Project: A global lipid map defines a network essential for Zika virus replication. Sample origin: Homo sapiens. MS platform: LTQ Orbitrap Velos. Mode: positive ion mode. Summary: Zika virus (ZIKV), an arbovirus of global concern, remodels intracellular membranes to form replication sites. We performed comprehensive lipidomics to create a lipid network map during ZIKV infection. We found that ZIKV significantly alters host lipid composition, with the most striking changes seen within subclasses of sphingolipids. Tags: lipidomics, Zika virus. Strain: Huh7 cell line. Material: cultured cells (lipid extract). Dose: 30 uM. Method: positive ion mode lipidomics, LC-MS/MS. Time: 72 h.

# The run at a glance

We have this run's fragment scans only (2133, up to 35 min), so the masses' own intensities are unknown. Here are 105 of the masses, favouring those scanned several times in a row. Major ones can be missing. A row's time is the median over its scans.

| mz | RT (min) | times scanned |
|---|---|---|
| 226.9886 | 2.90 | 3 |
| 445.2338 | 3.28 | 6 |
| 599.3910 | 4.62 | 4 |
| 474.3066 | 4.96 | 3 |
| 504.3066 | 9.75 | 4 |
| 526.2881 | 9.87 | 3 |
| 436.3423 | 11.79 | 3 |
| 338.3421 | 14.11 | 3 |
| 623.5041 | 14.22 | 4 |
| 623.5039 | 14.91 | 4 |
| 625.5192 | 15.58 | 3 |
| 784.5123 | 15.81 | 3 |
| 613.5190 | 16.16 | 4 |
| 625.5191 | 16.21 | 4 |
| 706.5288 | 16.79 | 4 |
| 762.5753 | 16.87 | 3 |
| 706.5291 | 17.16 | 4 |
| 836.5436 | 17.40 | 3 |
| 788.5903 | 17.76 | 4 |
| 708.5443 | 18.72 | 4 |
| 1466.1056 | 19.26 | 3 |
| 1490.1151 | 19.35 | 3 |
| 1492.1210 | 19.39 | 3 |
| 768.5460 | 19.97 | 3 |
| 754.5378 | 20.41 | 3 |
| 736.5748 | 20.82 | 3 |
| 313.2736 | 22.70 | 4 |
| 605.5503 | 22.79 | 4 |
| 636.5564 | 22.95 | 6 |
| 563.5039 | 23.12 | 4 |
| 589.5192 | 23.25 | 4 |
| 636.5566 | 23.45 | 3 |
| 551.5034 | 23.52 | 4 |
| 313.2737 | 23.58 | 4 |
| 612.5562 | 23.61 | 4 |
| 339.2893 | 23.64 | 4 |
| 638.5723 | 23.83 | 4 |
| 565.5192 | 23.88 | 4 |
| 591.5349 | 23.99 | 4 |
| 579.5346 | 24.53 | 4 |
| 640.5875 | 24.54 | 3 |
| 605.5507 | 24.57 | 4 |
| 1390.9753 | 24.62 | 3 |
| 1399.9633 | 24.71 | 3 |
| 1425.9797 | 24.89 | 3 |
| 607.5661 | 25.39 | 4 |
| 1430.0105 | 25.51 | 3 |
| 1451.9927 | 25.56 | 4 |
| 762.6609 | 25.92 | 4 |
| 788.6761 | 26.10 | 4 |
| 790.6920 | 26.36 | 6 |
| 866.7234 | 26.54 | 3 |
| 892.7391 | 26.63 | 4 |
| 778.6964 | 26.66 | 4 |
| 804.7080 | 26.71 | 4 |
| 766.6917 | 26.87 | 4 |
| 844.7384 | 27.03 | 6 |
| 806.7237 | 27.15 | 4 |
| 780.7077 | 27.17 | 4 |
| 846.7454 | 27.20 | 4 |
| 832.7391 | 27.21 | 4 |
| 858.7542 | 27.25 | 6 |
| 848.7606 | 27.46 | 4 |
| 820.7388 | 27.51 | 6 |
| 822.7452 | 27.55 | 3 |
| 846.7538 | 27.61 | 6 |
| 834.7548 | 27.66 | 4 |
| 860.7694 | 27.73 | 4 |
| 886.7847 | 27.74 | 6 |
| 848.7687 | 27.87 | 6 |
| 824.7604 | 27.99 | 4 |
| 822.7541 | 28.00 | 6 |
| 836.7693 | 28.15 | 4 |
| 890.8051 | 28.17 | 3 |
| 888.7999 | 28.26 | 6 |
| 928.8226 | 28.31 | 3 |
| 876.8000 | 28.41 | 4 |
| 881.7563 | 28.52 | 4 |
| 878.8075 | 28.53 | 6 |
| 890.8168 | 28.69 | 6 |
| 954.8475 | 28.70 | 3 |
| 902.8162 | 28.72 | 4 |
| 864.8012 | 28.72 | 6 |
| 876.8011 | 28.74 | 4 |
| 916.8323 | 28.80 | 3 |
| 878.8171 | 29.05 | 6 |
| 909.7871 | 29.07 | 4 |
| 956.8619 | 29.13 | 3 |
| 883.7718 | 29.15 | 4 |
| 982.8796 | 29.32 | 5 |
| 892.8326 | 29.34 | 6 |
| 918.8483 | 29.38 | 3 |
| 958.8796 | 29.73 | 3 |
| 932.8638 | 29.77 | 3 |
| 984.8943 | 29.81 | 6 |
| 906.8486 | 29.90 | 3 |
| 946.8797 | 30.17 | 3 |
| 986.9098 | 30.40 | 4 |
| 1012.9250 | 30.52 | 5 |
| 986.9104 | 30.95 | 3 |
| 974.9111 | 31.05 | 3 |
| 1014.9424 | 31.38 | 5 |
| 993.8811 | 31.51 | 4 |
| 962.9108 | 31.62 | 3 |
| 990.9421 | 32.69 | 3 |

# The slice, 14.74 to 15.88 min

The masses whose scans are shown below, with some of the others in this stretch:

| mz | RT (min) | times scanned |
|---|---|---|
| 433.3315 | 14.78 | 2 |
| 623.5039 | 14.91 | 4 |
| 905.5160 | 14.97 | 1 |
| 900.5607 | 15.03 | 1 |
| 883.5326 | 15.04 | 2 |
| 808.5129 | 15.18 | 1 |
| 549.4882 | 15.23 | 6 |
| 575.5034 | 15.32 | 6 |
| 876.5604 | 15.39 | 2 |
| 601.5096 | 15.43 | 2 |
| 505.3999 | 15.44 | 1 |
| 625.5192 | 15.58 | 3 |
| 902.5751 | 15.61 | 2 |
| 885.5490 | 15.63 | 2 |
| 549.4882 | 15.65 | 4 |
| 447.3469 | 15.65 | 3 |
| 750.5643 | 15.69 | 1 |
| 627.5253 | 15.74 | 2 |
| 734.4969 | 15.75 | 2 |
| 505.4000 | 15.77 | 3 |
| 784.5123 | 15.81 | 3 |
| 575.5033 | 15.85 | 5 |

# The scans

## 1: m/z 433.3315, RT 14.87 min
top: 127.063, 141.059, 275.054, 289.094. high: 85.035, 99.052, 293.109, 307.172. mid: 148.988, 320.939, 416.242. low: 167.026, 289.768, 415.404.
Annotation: Ion formula probably C27H45O4+. A better scan would help confirm this. Much of the strong signal is not assigned to this ion.

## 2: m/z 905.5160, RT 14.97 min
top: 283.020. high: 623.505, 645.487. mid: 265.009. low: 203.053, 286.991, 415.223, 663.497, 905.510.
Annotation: [M+Na]+ of PI 38:6, C47H79O13P.
Peaks: 905.510 C47H79NaO13P+ precursor | 283.020 C6H13NaO9P+ | 265.009 C6H11NaO8P+

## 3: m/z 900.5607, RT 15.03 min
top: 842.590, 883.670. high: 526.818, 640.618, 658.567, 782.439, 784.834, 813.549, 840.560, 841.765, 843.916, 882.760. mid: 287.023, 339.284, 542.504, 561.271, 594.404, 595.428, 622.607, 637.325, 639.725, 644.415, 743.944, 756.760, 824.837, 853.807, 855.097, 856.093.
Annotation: Elutes with scan 2, and the two masses fit one molecule, C47H79O13P, as [M+Na]+ there and [M+NH4]+ here. That would make the ion C47H83NO13P+.

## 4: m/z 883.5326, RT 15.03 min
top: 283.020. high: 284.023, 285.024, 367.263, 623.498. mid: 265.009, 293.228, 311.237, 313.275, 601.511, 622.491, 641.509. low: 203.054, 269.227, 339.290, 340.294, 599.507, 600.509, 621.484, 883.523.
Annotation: Elutes with scan 2, and together they fit one molecule, C47H79O13P, as [M+Na]+ there and [M+H]+ here. Without that clue: Tentatively the lipid PI 36:3 (C45H81O13P, [M+Na]+).
Peaks: 883.523 C45H81NaO13P+ precursor | 641.509 C41H70O3P+ | 313.275 C19H37O3+ | 311.237 C22H31O+ | 293.228 C22H29+ | 283.020 C6H13NaO9P+ | 265.009 C6H11NaO8P+

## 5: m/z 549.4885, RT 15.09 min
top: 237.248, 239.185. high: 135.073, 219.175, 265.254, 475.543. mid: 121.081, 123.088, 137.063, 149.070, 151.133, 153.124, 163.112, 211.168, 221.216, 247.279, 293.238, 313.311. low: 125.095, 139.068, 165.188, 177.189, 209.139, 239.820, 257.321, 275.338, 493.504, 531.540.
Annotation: Ion formula C35H65O4+; adduct and structure open. A better scan would help confirm this. Much of the strong signal is not assigned to this ion.

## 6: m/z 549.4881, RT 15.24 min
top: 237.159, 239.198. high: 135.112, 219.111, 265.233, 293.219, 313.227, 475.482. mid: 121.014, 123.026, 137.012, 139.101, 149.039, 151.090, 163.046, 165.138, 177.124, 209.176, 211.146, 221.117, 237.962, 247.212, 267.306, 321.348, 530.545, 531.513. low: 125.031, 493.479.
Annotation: Ion formula C35H65O4+; adduct and structure open. A better scan would help confirm this. Much of the strong signal is not assigned to this ion.

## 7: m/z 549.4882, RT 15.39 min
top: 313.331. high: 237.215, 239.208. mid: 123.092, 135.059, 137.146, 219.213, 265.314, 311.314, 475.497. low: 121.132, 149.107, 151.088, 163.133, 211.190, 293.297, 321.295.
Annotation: Ion formula C35H65O4+; adduct and structure open. A better scan would help confirm this.

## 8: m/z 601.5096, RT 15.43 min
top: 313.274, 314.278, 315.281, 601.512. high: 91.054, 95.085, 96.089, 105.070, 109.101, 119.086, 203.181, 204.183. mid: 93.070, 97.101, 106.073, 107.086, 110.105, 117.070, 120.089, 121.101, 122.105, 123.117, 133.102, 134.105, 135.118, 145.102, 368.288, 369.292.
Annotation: Fragments with one fitting formula: 145.102 C11H13+, 135.118 C10H15+, 133.102 C10H13+, 123.117 C9H15+, 121.101 C9H13+, 119.086 C9H11+, 117.070 C9H9+, 109.101 C8H13+, 107.086 C8H11+, 105.070 C8H9+, 97.101 C7H13+, 95.085 C7H11+, 93.070 C7H9+, 91.054 C7H7+. Possible markers: 91.054 (benzyl or tropylium). No confident formula. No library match.

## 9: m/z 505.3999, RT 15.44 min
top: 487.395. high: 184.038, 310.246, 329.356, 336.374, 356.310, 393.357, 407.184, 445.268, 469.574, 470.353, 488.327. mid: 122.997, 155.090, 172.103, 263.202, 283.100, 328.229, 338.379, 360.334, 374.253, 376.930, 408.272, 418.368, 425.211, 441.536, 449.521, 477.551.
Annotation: Ion formula probably C30H53N2O4+.

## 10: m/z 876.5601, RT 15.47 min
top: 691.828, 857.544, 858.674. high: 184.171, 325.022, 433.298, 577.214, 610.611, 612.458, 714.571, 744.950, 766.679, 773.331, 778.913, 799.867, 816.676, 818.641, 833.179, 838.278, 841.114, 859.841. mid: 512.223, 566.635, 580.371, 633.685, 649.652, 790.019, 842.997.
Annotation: Ion formula probably C45H83NO13P+. Much of the strong signal is not assigned to this ion.

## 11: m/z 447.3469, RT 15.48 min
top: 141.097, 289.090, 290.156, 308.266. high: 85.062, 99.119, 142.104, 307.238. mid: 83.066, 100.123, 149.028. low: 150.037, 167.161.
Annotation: Ion formula probably C28H47O4+. A better scan would help confirm this. Much of the strong signal is not assigned to this ion.

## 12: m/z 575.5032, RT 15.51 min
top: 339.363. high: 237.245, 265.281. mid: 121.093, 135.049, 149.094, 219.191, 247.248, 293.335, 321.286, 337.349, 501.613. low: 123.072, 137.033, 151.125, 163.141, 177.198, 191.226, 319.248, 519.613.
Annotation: Ion formula probably C37H67O4+.

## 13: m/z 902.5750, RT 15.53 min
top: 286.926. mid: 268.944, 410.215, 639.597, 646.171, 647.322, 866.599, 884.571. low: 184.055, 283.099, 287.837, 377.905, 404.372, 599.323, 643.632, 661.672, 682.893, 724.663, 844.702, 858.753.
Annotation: Ion formula probably C47H85NO13P+. Much of the strong signal is not assigned to this ion.

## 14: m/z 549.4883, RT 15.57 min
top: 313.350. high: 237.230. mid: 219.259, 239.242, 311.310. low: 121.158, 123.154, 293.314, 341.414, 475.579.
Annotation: Ion formula C35H65O4+; adduct and structure open. A better scan would help confirm this. Much of the strong signal is not assigned to this ion.

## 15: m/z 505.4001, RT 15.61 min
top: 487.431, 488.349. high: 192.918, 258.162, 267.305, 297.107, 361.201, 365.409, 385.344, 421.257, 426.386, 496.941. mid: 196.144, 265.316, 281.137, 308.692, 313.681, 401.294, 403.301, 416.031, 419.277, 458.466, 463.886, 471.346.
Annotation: Ion formula probably C30H53N2O4+. A better scan would help confirm this. Much of the strong signal is not assigned to this ion.

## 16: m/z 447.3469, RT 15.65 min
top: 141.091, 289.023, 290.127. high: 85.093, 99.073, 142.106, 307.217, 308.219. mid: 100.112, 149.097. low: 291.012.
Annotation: Ion formula probably C28H47O4+. Much of the strong signal is not assigned to this ion.

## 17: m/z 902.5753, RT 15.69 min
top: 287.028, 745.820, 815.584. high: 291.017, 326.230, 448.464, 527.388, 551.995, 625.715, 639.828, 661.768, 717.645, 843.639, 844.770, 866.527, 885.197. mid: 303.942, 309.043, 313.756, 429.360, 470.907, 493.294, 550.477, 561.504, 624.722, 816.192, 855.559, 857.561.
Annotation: Ion formula C47H85NO13P+; adduct and structure open. This ion alone may not settle the call.

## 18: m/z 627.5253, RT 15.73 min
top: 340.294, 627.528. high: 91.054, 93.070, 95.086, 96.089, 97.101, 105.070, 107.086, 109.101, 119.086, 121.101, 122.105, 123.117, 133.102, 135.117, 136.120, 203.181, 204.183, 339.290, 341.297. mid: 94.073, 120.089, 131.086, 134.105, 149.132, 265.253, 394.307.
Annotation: Fragments with one fitting formula: 149.132 C11H17+, 135.117 C10H15+, 133.102 C10H13+, 131.086 C10H11+, 123.117 C9H15+, 121.101 C9H13+, 119.086 C9H11+, 109.101 C8H13+, 107.086 C8H11+, 105.070 C8H9+, 97.101 C7H13+, 95.086 C7H11+, 93.070 C7H9+, 91.054 C7H7+. Possible markers: 91.054 (benzyl or tropylium). No confident formula. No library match.

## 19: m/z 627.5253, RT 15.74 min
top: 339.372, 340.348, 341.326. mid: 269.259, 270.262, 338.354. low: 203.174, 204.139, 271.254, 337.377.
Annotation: Ion formula probably C41H69O4+. What was isolated is the M+2 isotope of that ion.

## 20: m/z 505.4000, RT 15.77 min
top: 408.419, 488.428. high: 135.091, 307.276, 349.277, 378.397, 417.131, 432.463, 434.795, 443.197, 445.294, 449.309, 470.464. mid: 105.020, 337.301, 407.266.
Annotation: Ion formula probably C30H53N2O4+. A better scan would help confirm this. Much of the strong signal is not assigned to this ion.

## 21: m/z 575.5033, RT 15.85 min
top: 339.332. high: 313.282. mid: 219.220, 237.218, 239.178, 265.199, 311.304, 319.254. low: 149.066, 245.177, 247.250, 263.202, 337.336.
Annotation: Ion formula C37H67O4+; adduct and structure open. A better scan would help confirm this. Much of the strong signal is not assigned to this ion.

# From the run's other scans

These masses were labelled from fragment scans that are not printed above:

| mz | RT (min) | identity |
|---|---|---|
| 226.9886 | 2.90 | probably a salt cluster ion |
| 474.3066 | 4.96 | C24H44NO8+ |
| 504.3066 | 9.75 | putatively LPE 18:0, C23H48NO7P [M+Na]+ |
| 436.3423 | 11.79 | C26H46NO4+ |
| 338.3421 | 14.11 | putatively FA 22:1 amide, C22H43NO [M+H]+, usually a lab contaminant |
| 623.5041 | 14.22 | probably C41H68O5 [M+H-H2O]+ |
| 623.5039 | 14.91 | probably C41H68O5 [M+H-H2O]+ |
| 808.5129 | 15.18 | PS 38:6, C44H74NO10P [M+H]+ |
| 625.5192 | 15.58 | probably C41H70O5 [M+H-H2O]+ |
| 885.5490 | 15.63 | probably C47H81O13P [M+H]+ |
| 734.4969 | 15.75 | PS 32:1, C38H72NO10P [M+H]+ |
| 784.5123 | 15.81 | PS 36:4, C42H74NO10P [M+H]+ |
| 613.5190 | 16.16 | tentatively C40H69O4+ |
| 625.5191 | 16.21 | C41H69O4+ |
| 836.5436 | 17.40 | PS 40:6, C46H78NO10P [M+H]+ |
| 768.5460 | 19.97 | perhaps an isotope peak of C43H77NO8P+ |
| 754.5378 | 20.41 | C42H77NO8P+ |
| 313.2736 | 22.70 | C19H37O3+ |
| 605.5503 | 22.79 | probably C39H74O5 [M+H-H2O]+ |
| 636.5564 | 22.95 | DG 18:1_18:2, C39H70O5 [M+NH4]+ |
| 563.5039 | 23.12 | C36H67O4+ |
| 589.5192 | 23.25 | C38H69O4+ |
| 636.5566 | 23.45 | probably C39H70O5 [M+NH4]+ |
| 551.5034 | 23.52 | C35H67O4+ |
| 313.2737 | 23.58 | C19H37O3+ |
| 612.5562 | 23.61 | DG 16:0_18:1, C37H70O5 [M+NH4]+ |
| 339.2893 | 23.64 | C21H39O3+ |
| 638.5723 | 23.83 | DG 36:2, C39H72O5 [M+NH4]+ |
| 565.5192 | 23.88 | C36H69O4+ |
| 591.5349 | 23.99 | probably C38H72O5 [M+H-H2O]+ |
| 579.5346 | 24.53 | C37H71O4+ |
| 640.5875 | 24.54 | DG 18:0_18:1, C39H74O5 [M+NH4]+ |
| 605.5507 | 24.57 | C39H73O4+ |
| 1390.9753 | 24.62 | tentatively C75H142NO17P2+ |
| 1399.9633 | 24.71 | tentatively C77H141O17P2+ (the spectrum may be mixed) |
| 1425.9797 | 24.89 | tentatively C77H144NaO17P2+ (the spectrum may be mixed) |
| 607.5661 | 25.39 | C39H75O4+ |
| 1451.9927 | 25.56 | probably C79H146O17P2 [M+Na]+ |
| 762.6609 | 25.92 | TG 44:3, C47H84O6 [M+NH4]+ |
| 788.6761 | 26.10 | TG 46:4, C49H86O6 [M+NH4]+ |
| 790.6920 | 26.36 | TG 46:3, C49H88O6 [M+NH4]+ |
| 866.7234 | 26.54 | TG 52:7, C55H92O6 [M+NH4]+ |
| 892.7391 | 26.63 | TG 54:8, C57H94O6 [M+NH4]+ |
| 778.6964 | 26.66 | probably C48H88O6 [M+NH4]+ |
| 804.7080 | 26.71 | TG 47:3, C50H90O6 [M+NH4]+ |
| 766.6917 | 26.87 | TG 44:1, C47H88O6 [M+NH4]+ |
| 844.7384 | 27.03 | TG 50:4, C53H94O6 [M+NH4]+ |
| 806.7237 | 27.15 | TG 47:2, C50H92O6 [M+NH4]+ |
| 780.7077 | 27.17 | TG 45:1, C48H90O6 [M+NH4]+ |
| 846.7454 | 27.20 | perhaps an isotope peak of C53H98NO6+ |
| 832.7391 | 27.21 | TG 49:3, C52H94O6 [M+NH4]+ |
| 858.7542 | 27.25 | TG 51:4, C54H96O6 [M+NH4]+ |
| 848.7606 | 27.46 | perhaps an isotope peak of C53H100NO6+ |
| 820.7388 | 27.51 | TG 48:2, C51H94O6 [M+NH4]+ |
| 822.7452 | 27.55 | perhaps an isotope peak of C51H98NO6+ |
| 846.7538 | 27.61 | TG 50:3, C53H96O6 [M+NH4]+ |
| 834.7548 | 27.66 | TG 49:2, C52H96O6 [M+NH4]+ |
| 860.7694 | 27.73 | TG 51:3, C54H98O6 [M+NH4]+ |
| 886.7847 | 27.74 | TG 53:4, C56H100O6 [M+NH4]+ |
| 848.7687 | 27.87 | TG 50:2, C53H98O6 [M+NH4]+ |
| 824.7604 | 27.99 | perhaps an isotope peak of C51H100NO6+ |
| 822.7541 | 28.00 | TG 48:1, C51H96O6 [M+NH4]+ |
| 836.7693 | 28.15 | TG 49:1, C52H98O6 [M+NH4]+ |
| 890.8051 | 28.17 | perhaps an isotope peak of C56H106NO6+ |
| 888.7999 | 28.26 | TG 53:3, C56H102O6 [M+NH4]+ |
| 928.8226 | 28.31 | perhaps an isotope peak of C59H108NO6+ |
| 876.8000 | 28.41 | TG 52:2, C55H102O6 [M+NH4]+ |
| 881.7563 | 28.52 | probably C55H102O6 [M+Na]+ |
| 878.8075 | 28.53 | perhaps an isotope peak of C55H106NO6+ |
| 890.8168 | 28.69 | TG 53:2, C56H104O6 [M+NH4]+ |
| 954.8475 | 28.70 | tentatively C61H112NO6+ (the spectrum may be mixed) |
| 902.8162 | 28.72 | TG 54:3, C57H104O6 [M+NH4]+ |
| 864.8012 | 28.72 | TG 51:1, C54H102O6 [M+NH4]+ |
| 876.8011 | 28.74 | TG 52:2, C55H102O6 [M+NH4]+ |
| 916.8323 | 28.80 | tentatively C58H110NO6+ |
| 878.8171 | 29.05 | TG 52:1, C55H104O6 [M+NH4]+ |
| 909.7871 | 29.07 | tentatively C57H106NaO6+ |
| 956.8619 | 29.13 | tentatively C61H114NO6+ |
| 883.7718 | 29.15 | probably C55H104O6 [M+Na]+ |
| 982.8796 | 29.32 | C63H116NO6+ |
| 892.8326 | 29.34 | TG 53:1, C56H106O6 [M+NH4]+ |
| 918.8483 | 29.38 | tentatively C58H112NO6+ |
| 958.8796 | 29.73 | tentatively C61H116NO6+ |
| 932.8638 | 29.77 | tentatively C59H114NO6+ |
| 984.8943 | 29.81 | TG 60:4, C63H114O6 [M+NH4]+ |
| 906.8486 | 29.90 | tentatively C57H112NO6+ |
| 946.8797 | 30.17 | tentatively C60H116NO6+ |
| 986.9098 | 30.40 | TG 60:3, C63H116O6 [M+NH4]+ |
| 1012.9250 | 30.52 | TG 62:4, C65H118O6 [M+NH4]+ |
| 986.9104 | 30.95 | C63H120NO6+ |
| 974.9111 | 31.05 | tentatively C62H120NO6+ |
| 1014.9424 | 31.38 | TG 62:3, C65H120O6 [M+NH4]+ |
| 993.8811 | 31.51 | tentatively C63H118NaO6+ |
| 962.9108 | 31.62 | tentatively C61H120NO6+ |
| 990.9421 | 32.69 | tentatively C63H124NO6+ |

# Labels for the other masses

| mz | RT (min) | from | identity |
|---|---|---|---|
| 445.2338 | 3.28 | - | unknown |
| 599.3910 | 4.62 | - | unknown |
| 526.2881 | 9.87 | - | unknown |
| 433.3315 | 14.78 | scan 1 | tentatively C27H45O4+ (the spectrum may be mixed) |
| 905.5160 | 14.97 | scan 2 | PI 38:6, C47H79O13P [M+Na]+ |
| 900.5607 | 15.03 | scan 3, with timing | probably [M+NH4]+ of the molecule that gives 905.5160 (PI 38:6) |
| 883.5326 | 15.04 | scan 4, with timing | tentatively PI 36:3, C45H81O13P [M+Na]+, though it may just be [M+H]+ of the molecule that gives 905.5160 (PI 38:6) |
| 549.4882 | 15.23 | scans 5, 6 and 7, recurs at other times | probably C35H65O4+ (the spectrum may be mixed) (perhaps background, or a peak's tail) |
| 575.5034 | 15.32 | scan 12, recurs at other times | tentatively C37H67O4+ (perhaps background, or a peak's tail) |
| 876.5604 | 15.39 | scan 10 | tentatively C45H83NO13P+ (the spectrum may be mixed) |
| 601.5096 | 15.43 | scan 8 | unknown |
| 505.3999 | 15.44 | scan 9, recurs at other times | tentatively C30H53N2O4+ (perhaps background, or a peak's tail) |
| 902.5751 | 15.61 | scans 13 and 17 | tentatively C47H85NO13P+ (the spectrum may be mixed) |
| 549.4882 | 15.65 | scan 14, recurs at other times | probably C35H65O4+ (the spectrum may be mixed) (perhaps background, or a peak's tail) |
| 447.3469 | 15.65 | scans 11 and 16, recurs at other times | tentatively C28H47O4+ (the spectrum may be mixed) (perhaps background, or a peak's tail) |
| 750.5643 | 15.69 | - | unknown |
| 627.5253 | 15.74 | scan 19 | perhaps an isotope peak of C41H69O4+ |
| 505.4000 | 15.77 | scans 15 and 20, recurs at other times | tentatively C30H53N2O4+ (the spectrum may be mixed) (perhaps background, or a peak's tail) |
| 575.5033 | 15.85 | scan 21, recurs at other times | probably C37H67O4+ (the spectrum may be mixed) (perhaps background, or a peak's tail) |
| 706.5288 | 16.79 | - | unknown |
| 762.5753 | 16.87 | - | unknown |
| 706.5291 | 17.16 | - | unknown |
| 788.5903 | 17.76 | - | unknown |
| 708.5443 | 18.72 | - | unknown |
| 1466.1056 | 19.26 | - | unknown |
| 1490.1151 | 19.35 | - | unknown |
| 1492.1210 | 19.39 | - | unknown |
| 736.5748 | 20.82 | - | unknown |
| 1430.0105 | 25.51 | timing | probably [M+H]+ of the molecule that gives 1451.9927 (C79H146O17P2) |

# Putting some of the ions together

- At 14.97 min, 2 masses probably come from one molecule, PI 38:6 (C47H79O13P): 905.5160 [M+Na]+ and 900.5607 [M+NH4]+.
- At 25.56 min, 2 masses probably come from one molecule, C79H146O17P2: 1451.9927 [M+Na]+ and 1430.0105 [M+H]+.